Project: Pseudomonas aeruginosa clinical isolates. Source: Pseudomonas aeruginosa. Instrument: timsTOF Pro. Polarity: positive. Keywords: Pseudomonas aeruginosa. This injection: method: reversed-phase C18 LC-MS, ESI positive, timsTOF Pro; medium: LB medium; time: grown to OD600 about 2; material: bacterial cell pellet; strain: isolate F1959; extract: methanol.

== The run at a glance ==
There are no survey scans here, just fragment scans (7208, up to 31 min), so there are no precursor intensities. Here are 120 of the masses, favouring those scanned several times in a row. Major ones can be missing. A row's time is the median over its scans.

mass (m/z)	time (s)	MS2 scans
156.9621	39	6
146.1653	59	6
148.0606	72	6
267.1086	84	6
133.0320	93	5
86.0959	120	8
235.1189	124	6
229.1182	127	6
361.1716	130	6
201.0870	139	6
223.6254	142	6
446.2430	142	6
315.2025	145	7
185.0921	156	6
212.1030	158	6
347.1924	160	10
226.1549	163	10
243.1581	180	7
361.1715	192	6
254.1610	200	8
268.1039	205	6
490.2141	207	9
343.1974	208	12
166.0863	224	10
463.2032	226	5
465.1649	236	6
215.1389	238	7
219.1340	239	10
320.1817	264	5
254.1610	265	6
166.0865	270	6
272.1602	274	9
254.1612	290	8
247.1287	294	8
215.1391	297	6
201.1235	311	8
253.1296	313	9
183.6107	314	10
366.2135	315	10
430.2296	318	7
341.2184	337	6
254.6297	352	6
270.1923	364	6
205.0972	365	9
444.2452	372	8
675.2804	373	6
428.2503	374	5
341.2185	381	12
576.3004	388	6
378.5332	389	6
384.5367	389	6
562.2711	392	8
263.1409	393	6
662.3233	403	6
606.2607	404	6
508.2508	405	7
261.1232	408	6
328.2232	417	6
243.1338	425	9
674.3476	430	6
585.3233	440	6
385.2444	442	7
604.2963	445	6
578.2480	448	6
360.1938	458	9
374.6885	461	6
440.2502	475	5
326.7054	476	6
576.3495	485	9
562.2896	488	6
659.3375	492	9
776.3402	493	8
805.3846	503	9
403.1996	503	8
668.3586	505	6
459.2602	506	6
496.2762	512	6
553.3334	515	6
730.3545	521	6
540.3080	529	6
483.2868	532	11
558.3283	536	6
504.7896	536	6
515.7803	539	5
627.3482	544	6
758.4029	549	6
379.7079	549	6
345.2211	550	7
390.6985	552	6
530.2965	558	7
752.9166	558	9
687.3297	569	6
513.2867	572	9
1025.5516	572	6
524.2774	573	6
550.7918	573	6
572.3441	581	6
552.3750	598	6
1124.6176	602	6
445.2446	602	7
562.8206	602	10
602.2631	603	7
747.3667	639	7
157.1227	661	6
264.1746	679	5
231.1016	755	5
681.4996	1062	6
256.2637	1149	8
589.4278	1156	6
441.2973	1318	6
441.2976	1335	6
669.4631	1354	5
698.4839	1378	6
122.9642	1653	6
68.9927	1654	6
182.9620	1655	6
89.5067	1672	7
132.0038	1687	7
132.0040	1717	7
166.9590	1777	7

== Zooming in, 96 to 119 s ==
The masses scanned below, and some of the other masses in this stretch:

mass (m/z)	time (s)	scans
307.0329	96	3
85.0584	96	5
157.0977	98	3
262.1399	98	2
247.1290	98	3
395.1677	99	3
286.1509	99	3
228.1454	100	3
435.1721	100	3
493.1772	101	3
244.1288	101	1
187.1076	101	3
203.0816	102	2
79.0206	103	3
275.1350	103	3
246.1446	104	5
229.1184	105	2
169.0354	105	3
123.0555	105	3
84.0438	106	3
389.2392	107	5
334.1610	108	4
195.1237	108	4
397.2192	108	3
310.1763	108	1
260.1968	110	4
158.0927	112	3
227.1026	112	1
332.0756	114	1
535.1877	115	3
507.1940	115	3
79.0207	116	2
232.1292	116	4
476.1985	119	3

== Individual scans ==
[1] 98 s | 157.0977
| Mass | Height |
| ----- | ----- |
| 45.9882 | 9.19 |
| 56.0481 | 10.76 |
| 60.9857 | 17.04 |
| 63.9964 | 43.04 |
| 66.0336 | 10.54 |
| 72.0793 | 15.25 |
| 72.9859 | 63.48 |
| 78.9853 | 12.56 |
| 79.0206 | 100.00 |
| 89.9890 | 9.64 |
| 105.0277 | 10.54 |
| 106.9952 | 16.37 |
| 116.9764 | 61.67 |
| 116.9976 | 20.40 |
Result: Losses from the precursor: C3H9NO2 to 66.0336. Ion formula probably C7H13N2O2+. A better scan would help confirm this. Much of the strong signal is not assigned to this ion.

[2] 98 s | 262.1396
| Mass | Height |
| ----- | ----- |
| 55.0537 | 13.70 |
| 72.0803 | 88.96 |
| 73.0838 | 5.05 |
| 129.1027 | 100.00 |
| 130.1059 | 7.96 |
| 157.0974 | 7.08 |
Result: Assigned ions: 129.1027 C6H13N2O+, 72.0803 C4H10N+, 55.0537 C4H7+. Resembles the [M+H]+ spectrum of Gly-Val (CC(C)C(N=C(O)CN)C(=O)O, m/z 175.1077); the precursor differs by +C3H5NO2. Likely C10H19N3O5, observed as [M+H]+. The link is tentative.

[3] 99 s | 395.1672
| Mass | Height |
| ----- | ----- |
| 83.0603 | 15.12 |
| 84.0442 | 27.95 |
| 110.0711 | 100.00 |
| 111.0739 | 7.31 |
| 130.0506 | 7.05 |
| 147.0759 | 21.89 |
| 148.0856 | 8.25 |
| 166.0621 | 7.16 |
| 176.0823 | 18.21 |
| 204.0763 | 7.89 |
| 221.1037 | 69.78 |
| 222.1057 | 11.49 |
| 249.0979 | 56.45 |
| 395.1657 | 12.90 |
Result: C16H23N6O6+; most likely C16H22N6O6 as [M+H]+. No structure assigned. Confidence 0.90.
Structure candidates, most likely first: NC(=O)CCC(NC(=O)C(Cc1cnc[nH]1)NC(=O)C1CCC(=O)N1)C(=O)O as [M+H]+ (in silico) 0.17; NC(=O)CCC(NC(=O)C(Cc1cnc[nH]1)NC(=O)C(N)CCC(=O)O)C(=O)O as [M+H-H2O]+ 0.11; none of these 0.72

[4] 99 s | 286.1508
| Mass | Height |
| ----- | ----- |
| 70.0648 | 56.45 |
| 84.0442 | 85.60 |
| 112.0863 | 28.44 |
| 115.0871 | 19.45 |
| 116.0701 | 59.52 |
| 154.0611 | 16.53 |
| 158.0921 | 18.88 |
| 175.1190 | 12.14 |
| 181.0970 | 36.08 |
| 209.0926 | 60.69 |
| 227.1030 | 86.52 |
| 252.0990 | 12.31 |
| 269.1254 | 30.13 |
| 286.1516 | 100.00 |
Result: Assigned product ions: 227.1030 C10H15N2O4+, 209.0926 C10H13N2O3+, 84.0442 C4H6NO+. C11H20N5O4+; most likely C11H19N5O4 as [M+H]+. No structure assigned. Confidence 0.89.
Structure candidates for C11H19N5O4 [M+H]+, most likely first: NC(N)=NCCCC(NC(=O)C1CCC(=O)N1)C(=O)O 0.16; none of these 0.84

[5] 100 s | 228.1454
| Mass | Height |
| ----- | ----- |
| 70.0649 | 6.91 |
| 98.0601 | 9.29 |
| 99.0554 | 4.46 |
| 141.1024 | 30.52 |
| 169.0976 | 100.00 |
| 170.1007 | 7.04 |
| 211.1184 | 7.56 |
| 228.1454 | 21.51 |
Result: C9H18N5O2+; most likely C9H17N5O2 as [M+H]+. No structure assigned. Confidence 0.96.

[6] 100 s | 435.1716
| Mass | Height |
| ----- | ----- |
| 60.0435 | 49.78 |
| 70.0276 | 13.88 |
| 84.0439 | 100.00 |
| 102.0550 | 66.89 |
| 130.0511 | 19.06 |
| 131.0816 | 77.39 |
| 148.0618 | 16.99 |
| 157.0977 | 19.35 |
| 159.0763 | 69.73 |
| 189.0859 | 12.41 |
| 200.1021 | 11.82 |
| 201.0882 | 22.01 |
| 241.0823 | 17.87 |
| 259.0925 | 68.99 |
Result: Assigned product ions: 131.0816 C5H11N2O2+, 84.0439 C4H6NO+. C16H27N4O10+; most likely C16H26N4O10 as [M+H]+. No structure assigned. Confidence 0.96.
Structure candidates for C16H26N4O10 [M+H]+, most likely first: CC(NC(=O)C(N)CO)C(=O)NC(CCC(=O)O)C(=O)NC(CCC(=O)O)C(=O)O (in silico) 0.13; none of these 0.87

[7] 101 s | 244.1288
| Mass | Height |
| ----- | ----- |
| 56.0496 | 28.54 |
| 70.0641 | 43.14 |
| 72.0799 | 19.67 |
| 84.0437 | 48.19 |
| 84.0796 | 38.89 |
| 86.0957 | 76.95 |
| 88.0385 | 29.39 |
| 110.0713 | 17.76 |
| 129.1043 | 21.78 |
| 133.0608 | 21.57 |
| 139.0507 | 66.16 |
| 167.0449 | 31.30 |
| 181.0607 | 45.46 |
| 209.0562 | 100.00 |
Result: Fragment formulas: 181.0607 C8H9N2O3+, 139.0507 C6H7N2O2+, 86.0957 C5H12N+, 84.0437 C4H6NO+. Ion formula C10H18N3O4+; adduct and structure open. Confidence 0.97.

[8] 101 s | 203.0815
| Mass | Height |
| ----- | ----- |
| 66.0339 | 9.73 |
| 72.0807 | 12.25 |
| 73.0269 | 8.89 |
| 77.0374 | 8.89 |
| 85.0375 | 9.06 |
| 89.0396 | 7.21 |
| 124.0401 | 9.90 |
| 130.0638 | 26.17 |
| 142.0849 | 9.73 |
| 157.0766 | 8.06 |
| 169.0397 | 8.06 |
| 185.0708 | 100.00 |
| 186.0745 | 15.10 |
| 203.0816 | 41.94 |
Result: Losses from the precursor: H2O to 185.0708. [M+H]+ of C11H10N2O2; best candidate, uncertain: Vasicinone, O=c1c2ccccc2nc2n1CCC2O. Confidence 0.61.
Structure candidates for C11H10N2O2 [M+H]+, most likely first: Vasicinone, O=c1c2ccccc2nc2n1CCC2O 0.61; none of these 0.39

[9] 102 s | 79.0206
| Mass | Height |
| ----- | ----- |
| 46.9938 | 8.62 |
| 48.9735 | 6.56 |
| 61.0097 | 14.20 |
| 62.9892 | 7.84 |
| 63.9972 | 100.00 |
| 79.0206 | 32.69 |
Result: Losses from the precursor: H2O to 61.0097. [M+H]+ of C2H6OS, probably Dimethyl sulfoxide, C[S+](C)[O-]. Confidence 0.78.
Structure candidates for C2H6OS [M+H]+, most likely first: Dimethyl sulfoxide, C[S+](C)[O-] 0.78; none of these 0.22

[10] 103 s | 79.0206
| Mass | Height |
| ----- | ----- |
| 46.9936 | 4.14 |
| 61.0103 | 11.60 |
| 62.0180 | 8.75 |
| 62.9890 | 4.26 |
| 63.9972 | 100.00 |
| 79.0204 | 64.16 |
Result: Losses from the precursor: H2O to 61.0103. [M+H]+ of C2H6OS, probably Dimethyl sulfoxide, C[S+](C)[O-]. Confidence 0.78.
Structure candidates for C2H6OS [M+H]+, most likely first: Dimethyl sulfoxide, C[S+](C)[O-] 0.78; none of these 0.22

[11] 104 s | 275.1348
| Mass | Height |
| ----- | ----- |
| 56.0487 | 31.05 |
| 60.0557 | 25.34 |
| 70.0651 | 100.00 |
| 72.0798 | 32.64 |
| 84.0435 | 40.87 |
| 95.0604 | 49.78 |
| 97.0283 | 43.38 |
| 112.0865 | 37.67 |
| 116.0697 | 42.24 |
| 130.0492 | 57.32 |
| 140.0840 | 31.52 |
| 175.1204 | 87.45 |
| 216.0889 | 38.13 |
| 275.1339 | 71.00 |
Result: Tentatively 5-carbamimidamido-2-(3-carboxypropanoylamino)pentanoic acid, NC(N)=NCCCC(NC(=O)CCC(=O)O)C(=O)O or a related isomer (C10H18N4O5, [M+H]+). Confidence 0.54. Class: Carboxylic acids and derivatives.

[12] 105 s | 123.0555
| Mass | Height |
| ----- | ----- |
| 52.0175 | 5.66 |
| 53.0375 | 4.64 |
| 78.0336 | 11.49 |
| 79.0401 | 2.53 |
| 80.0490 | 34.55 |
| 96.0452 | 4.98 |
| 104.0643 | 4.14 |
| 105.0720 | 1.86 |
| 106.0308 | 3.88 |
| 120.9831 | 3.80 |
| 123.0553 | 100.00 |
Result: C6H6N2O, seen as [M+H]+. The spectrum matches Nicotinamide, NC(=O)c1cccnc1 (MSI level 2).

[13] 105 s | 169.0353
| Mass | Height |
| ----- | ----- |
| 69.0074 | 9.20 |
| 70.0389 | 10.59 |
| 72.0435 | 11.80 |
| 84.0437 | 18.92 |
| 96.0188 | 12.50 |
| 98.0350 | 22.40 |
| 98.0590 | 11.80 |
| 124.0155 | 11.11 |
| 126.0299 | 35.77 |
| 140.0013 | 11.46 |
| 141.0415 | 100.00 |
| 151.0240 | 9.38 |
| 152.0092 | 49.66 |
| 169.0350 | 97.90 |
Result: Losses: CO (carbon monoxide) to 141.0415. Level 3: C5H4N4O3 | [M+H]+ | Uric acid or isomer | O=c1[nH]c(=O)c2[nH]c(=O)[nH]c2[nH]1

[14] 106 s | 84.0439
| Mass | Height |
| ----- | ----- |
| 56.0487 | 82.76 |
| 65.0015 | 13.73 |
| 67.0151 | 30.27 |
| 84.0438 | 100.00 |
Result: Ion formula C4H6NO+; adduct and structure open. May be an in-source fragment. Confidence 0.97.

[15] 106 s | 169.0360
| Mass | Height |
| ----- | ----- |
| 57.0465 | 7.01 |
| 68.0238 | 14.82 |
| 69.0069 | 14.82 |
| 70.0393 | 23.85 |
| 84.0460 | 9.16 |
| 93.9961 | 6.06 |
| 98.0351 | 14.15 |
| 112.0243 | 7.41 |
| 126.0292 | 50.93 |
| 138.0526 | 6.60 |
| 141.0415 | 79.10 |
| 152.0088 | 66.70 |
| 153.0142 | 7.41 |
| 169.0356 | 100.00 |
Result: Losses from the precursor: NH3 to 152.0088, CO to 141.0415, HNCO to 126.0292. [M+H]+ of C5H4N4O3; best candidate, uncertain: Uric acid, O=c1[nH]c(=O)c2[nH]c(O)nc2[nH]1. Confidence 0.61. Class: Imidazopyrimidines.
Structure candidates for C5H4N4O3 [M+H]+, most likely first: Uric acid, O=c1[nH]c(=O)c2[nH]c(O)nc2[nH]1 0.61; none of these 0.39

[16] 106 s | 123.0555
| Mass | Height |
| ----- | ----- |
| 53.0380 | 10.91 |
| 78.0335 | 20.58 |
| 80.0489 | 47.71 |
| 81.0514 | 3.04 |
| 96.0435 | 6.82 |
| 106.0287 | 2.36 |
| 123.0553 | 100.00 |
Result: Neutral losses: CHNO (isocyanic acid) to 80.0489, CH3NO (formamide (or NH3 + CO)) to 78.0335. Level 2: Nicotinamide | C6H6N2O | [M+H]+ | NC(=O)c1cccnc1

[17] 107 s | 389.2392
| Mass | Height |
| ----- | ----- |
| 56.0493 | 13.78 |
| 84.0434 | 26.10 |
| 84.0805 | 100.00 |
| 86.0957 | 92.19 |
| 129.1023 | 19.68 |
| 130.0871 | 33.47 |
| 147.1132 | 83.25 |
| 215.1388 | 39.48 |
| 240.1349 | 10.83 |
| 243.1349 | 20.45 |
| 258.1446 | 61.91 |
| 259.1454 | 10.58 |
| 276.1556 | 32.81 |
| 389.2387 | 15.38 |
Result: Fragments: 258.1446 C11H20N3O4+, 147.1132 C6H15N2O2+, 86.0957 C5H12N+, 84.0805 C5H10N+. Tentatively glutamylleucyllysine, CC(C)CC(NC(=O)C(N)CCC(=O)O)C(=O)NC(CCCCN)C(=O)O or a related isomer (C17H32N4O6, [M+H]+). Confidence 0.52. Class: Polypeptides.
Structure candidates for C17H32N4O6 [M+H]+, most likely first: glutamylleucyllysine, CC(C)CC(NC(=O)C(N)CCC(=O)O)C(=O)NC(CCCCN)C(=O)O 0.21; leucylglutamyllysine, CC(C)CC(N)C(=O)NC(CCC(=O)O)C(=O)NC(CCCCN)C(=O)O 0.09; glutamylisoleucyllysine, CCC(C)C(NC(=O)C(N)CCC(=O)O)C(=O)NC(CCCCN)C(=O)O 0.06; IEK, CCC(C)C(N)C(=O)NC(CCC(=O)O)C(=O)NC(CCCCN)C(=O)O 0.04; none of these 0.60

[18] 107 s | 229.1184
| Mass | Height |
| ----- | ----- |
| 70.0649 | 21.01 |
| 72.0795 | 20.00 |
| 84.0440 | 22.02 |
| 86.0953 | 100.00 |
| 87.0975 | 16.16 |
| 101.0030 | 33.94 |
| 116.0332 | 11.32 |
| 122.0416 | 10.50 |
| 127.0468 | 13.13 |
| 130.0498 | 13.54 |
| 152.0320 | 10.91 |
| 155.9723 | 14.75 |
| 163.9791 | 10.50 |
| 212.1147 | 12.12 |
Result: Assigned ions: 130.0498 C5H8NO3+, 84.0440 C4H6NO+, 70.0649 C4H8N+. Ion formula probably C10H17N2O4+.

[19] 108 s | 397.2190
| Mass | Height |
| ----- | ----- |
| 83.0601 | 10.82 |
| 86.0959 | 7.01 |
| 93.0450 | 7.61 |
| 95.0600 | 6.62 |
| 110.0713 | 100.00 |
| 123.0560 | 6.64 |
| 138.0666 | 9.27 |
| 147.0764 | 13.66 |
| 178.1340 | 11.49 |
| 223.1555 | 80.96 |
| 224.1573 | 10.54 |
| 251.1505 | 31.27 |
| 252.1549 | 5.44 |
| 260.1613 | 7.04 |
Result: Tentatively CCC(C)C(NC(=O)C(N)Cc1cnc[nH]1)C(=O)NC(CCC(N)=O)C(=O)O or a related isomer (C17H28N6O5, [M+H]+). Confidence 0.52.
Structure candidates for C17H28N6O5 [M+H]+, most likely first: CCC(C)C(NC(=O)C(N)Cc1cnc[nH]1)C(=O)NC(CCC(N)=O)C(=O)O 0.18; CC(C)CC(NC(=O)C(N)Cc1cnc[nH]1)C(=O)NC(CCC(N)=O)C(=O)O 0.10; none of these 0.72

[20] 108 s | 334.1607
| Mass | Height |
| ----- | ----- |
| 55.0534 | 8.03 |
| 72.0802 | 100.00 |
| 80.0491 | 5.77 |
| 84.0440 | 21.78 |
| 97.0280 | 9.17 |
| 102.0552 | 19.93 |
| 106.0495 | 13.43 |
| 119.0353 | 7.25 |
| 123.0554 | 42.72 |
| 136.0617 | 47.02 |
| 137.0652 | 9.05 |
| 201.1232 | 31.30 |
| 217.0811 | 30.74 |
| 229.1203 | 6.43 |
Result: Fragments: 217.0811 C8H13N2O5+, 201.1232 C9H17N2O3+, 123.0554 C6H7N2O+, 72.0802 C4H10N+. Likely Val-Glu-Ser, CC(C)C(N)C(=O)NC(CCC(=O)O)C(=O)NC(CO)C(=O)O or a close isomer (C13H23N3O7, [M+H]+). Confidence 0.71.

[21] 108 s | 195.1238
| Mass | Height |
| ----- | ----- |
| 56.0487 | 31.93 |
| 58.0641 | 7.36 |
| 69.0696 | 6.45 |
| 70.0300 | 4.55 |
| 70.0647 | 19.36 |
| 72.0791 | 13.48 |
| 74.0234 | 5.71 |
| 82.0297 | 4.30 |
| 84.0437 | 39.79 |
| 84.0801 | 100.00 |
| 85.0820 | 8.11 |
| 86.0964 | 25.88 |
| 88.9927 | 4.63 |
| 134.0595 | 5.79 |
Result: Fragments with one fitting formula: 86.0964 C5H12N+, 84.0801 C5H10N+, 84.0437 C4H6NO+, 70.0647 C4H8N+.

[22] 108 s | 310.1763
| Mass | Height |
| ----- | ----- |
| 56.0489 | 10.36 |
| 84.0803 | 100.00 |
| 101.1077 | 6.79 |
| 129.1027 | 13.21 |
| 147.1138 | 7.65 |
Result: Fragment formulas: 129.1027 C6H13N2O+, 84.0803 C5H10N+. Tentatively H-Lys-Tyr-OH, NCCCCC(N)C(=O)NC(Cc1ccc(O)cc1)C(=O)O or a related isomer (C15H23N3O4, [M+H]+). Confidence 0.55.

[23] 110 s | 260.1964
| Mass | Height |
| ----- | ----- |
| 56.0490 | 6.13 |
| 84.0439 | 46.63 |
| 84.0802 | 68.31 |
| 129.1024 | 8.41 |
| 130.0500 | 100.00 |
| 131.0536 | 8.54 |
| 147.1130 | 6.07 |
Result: Assigned ions: 130.0500 C5H8NO3+, 84.0802 C5H10N+. Tentatively H-Lys-Leu-OH, CC(C)CC(NC(=O)C(N)CCCCN)C(=O)O or a related isomer (C12H25N3O3, [M+H]+). Confidence 0.53.

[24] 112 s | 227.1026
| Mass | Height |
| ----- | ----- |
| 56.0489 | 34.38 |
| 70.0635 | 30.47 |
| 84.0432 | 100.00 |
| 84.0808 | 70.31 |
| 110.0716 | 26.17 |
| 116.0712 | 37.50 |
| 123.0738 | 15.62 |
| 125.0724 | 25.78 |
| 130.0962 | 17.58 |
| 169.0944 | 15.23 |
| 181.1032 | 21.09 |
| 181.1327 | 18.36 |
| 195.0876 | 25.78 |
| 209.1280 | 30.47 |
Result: Ion formula C10H15N2O4+; adduct and structure open.

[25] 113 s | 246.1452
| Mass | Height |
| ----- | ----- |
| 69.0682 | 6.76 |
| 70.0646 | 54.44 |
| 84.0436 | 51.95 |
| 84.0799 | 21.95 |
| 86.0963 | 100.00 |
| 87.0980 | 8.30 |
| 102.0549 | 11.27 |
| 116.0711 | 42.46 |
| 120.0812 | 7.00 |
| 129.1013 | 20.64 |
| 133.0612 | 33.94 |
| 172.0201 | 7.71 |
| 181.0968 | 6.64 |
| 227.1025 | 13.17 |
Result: Peaks explained: 116.0711 C5H10NO2+, 86.0963 C5H12N+, 84.0436 C4H6NO+, 70.0646 C4H8N+. C10H20N3O4+; most likely C10H19N3O4 as [M+H]+. No structure assigned. Confidence 0.92.

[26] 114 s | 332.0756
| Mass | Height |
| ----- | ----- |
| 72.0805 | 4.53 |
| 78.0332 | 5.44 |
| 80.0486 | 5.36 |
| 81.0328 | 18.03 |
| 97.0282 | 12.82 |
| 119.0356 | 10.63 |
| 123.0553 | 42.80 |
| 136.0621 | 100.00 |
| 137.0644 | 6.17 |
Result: [M+H]+ of C10H14N5O6P; best candidate, uncertain: Deoxyadenosine monophosphate, Nc1ncnc2c1ncn2C1CC(O)C(COP(=O)(O)O)O1. Confidence 0.69.
Structure candidates for C10H14N5O6P [M+H]+, most likely first: Deoxyadenosine monophosphate, Nc1ncnc2c1ncn2C1CC(O)C(COP(=O)(O)O)O1 0.69; Nc1ncc2ncn(C3CC(O)C(COP(=O)(O)O)O3)c2n1 0.03; none of these 0.28

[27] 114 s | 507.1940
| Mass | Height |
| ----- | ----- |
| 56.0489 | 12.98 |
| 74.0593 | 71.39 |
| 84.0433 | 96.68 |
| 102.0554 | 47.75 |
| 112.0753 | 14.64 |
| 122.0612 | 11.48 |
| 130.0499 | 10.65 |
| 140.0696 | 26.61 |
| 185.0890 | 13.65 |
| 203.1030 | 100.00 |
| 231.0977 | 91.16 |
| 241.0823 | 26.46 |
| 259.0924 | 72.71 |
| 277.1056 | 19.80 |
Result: Peaks explained: 231.0977 C9H15N2O5+, 203.1030 C8H15N2O4+. C19H31N4O12+; most likely C19H30N4O12 as [M+H]+. No structure assigned. Confidence 0.97.
Structure candidates for C19H30N4O12 [M+H]+, most likely first: CC(O)C(N)C(=O)NC(CCC(=O)O)C(=O)NC(CCC(=O)O)C(=O)NC(CCC(=O)O)C(=O)O (in silico) 0.11; none of these 0.89

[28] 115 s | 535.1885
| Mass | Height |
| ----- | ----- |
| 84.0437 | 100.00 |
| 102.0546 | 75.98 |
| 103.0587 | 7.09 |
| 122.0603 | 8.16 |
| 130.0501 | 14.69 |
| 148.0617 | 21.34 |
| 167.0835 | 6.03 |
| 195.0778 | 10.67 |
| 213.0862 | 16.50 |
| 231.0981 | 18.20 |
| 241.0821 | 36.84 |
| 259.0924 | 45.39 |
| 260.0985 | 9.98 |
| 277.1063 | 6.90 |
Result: C20H31N4O13+; most likely C20H30N4O13 as [M+H]+. No structure assigned. Confidence 0.99.
Structure candidates for C20H30N4O13 [M+H]+, most likely first: NC(CCC(=O)O)C(=O)NC(CCC(=O)O)C(=O)NC(CCC(=O)O)C(=O)NC(CCC(=O)O)C(=O)O (in silico) 0.12; NC(CCC(=O)NC(CCC(=O)O)C(=O)NC(CCC(=O)NC(CCC(=O)O)C(=O)O)C(=O)O)C(=O)O 0.06; NC(CCC(=O)O)C(=O)NC(CCC(=O)NC(CCC(=O)NC(CCC(=O)O)C(=O)O)C(=O)O)C(=O)O 0.03; none of these 0.79

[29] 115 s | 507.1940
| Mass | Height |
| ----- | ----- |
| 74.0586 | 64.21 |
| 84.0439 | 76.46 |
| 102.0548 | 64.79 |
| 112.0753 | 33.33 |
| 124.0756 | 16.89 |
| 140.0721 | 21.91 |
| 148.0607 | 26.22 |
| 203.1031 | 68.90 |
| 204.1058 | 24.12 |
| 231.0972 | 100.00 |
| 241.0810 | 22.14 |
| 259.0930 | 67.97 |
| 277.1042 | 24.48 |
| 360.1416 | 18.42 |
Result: C19H31N4O12+; most likely C19H30N4O12 as [M+H]+. No structure assigned. Confidence 0.98. Class: Polypeptides.
Structure candidates for C19H30N4O12 [M+H]+, most likely first: CC(O)C(N)C(=O)NC(CCC(=O)O)C(=O)NC(CCC(=O)O)C(=O)NC(CCC(=O)O)C(=O)O (in silico) 0.11; none of these 0.89

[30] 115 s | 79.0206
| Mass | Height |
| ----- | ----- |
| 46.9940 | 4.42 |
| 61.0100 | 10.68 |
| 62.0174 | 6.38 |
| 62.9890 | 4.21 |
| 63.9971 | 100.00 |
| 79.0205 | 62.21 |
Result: Losses from the precursor: H2O to 61.0100. Assigned ions: 61.0100 C2H5S+, 46.9940 CH3S+. [M+H]+ of C2H6OS, probably Dimethyl sulfoxide, C[S+](C)[O-]. Confidence 0.78.
Structure candidates for C2H6OS [M+H]+, most likely first: Dimethyl sulfoxide, C[S+](C)[O-] 0.78; none of these 0.22

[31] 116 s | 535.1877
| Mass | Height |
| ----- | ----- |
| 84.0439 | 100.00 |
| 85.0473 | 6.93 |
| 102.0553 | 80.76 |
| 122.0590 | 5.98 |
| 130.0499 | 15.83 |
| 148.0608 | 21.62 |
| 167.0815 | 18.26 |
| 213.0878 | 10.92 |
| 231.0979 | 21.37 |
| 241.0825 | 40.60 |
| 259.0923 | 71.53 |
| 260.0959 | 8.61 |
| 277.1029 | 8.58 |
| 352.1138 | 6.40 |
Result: Peaks explained: 259.0923 C10H15N2O6+, 241.0825 C10H13N2O5+, 102.0553 C4H8NO2+, 84.0439 C4H6NO+. C20H31N4O13+; most likely C20H30N4O13 as [M+H]+. No structure assigned. Confidence 1.00.
Structure candidates for C20H30N4O13 [M+H]+, most likely first: NC(CCC(=O)O)C(=O)NC(CCC(=O)O)C(=O)NC(CCC(=O)O)C(=O)NC(CCC(=O)O)C(=O)O (in silico) 0.12; NC(CCC(=O)NC(CCC(=O)O)C(=O)NC(CCC(=O)NC(CCC(=O)O)C(=O)O)C(=O)O)C(=O)O 0.06; NC(CCC(=O)O)C(=O)NC(CCC(=O)NC(CCC(=O)NC(CCC(=O)O)C(=O)O)C(=O)O)C(=O)O 0.03; none of these 0.79

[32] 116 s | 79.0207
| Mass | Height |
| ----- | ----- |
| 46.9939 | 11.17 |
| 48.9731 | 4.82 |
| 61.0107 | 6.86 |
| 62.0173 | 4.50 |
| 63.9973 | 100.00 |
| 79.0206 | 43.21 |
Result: Losses from the precursor: CH4O to 46.9939. [M+H]+ of C2H6OS, probably Dimethyl sulfoxide, C[S+](C)[O-]. Confidence 0.78.
Structure candidates for C2H6OS [M+H]+, most likely first: Dimethyl sulfoxide, C[S+](C)[O-] 0.78; none of these 0.22

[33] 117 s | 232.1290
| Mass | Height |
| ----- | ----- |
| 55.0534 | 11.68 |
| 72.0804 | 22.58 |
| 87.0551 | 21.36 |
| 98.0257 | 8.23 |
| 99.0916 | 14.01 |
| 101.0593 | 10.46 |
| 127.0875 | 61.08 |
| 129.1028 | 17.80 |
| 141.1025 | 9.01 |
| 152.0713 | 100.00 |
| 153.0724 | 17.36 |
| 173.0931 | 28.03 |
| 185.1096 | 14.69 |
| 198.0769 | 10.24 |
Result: Fragment formulas: 173.0931 C7H13N2O3+, 152.0713 C8H10NO2+, 127.0875 C6H11N2O+, 72.0804 C4H10N+. Tentatively Asn-Val, CC(C)C(NC(=O)C(N)CC(N)=O)C(=O)O or a related isomer (C9H17N3O4, [M+H]+). Confidence 0.63.

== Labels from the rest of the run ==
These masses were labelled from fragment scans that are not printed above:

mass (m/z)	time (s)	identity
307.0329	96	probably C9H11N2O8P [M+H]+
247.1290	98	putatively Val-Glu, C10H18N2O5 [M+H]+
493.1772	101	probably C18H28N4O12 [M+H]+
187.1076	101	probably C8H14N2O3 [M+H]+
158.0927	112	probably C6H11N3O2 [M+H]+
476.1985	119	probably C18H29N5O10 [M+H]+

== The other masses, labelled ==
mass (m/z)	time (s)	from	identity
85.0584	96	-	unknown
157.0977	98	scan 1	tentatively C7H13N2O2+ (the spectrum may be mixed)
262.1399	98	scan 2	probably C10H19N3O5 [M+H]+
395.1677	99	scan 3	probably C16H22N6O6 [M+H]+
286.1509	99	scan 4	probably C11H19N5O4 [M+H]+
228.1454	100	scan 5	probably C9H17N5O2 [M+H]+
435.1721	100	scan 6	probably C16H26N4O10 [M+H]+
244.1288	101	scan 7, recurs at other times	C10H18N3O4+ (perhaps background, or a peak's tail)
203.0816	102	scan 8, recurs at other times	tentatively Vasicinone, C11H10N2O2 [M+H]+ (perhaps background, or a peak's tail)
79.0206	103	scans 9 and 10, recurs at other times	likely Dimethyl sulfoxide, C2H6OS [M+H]+, usually a lab contaminant (perhaps background, or a peak's tail)
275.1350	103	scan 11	tentatively 5-carbamimidamido-2-(3-carboxypropanoylamino)pentanoic acid or an isomer, C10H18N4O5 [M+H]+
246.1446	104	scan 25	probably C10H19N3O4 [M+H]+
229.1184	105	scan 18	tentatively C10H17N2O4+
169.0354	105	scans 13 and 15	tentatively Uric acid or an isomer, C5H4N4O3 [M+H]+
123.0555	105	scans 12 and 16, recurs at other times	putatively Nicotinamide, C6H6N2O [M+H]+ (perhaps background, or a peak's tail)
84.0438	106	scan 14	probably C4H6NO+
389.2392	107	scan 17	tentatively glutamylleucyllysine or an isomer, C17H32N4O6 [M+H]+
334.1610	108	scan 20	likely Val-Glu-Ser or an isomer, C13H23N3O7 [M+H]+
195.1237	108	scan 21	unknown
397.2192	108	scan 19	tentatively CCC(C)C(NC(=O)C(N)Cc1cnc[nH]1)C(=O)NC(CCC(N)=O)C(=O)O or an isomer, C17H28N6O5 [M+H]+
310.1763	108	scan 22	tentatively H-Lys-Tyr-OH or an isomer, C15H23N3O4 [M+H]+
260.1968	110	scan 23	tentatively H-Lys-Leu-OH or an isomer, C12H25N3O3 [M+H]+
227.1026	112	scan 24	probably C10H15N2O4+
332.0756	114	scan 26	tentatively Deoxyadenosine monophosphate, C10H14N5O6P [M+H]+
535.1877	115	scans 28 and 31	probably C20H30N4O13 [M+H]+
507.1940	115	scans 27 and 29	probably C19H30N4O12 [M+H]+
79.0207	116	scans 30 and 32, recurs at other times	likely Dimethyl sulfoxide, C2H6OS [M+H]+, usually a lab contaminant (perhaps background, or a peak's tail)
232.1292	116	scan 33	tentatively Asn-Val or an isomer, C9H17N3O4 [M+H]+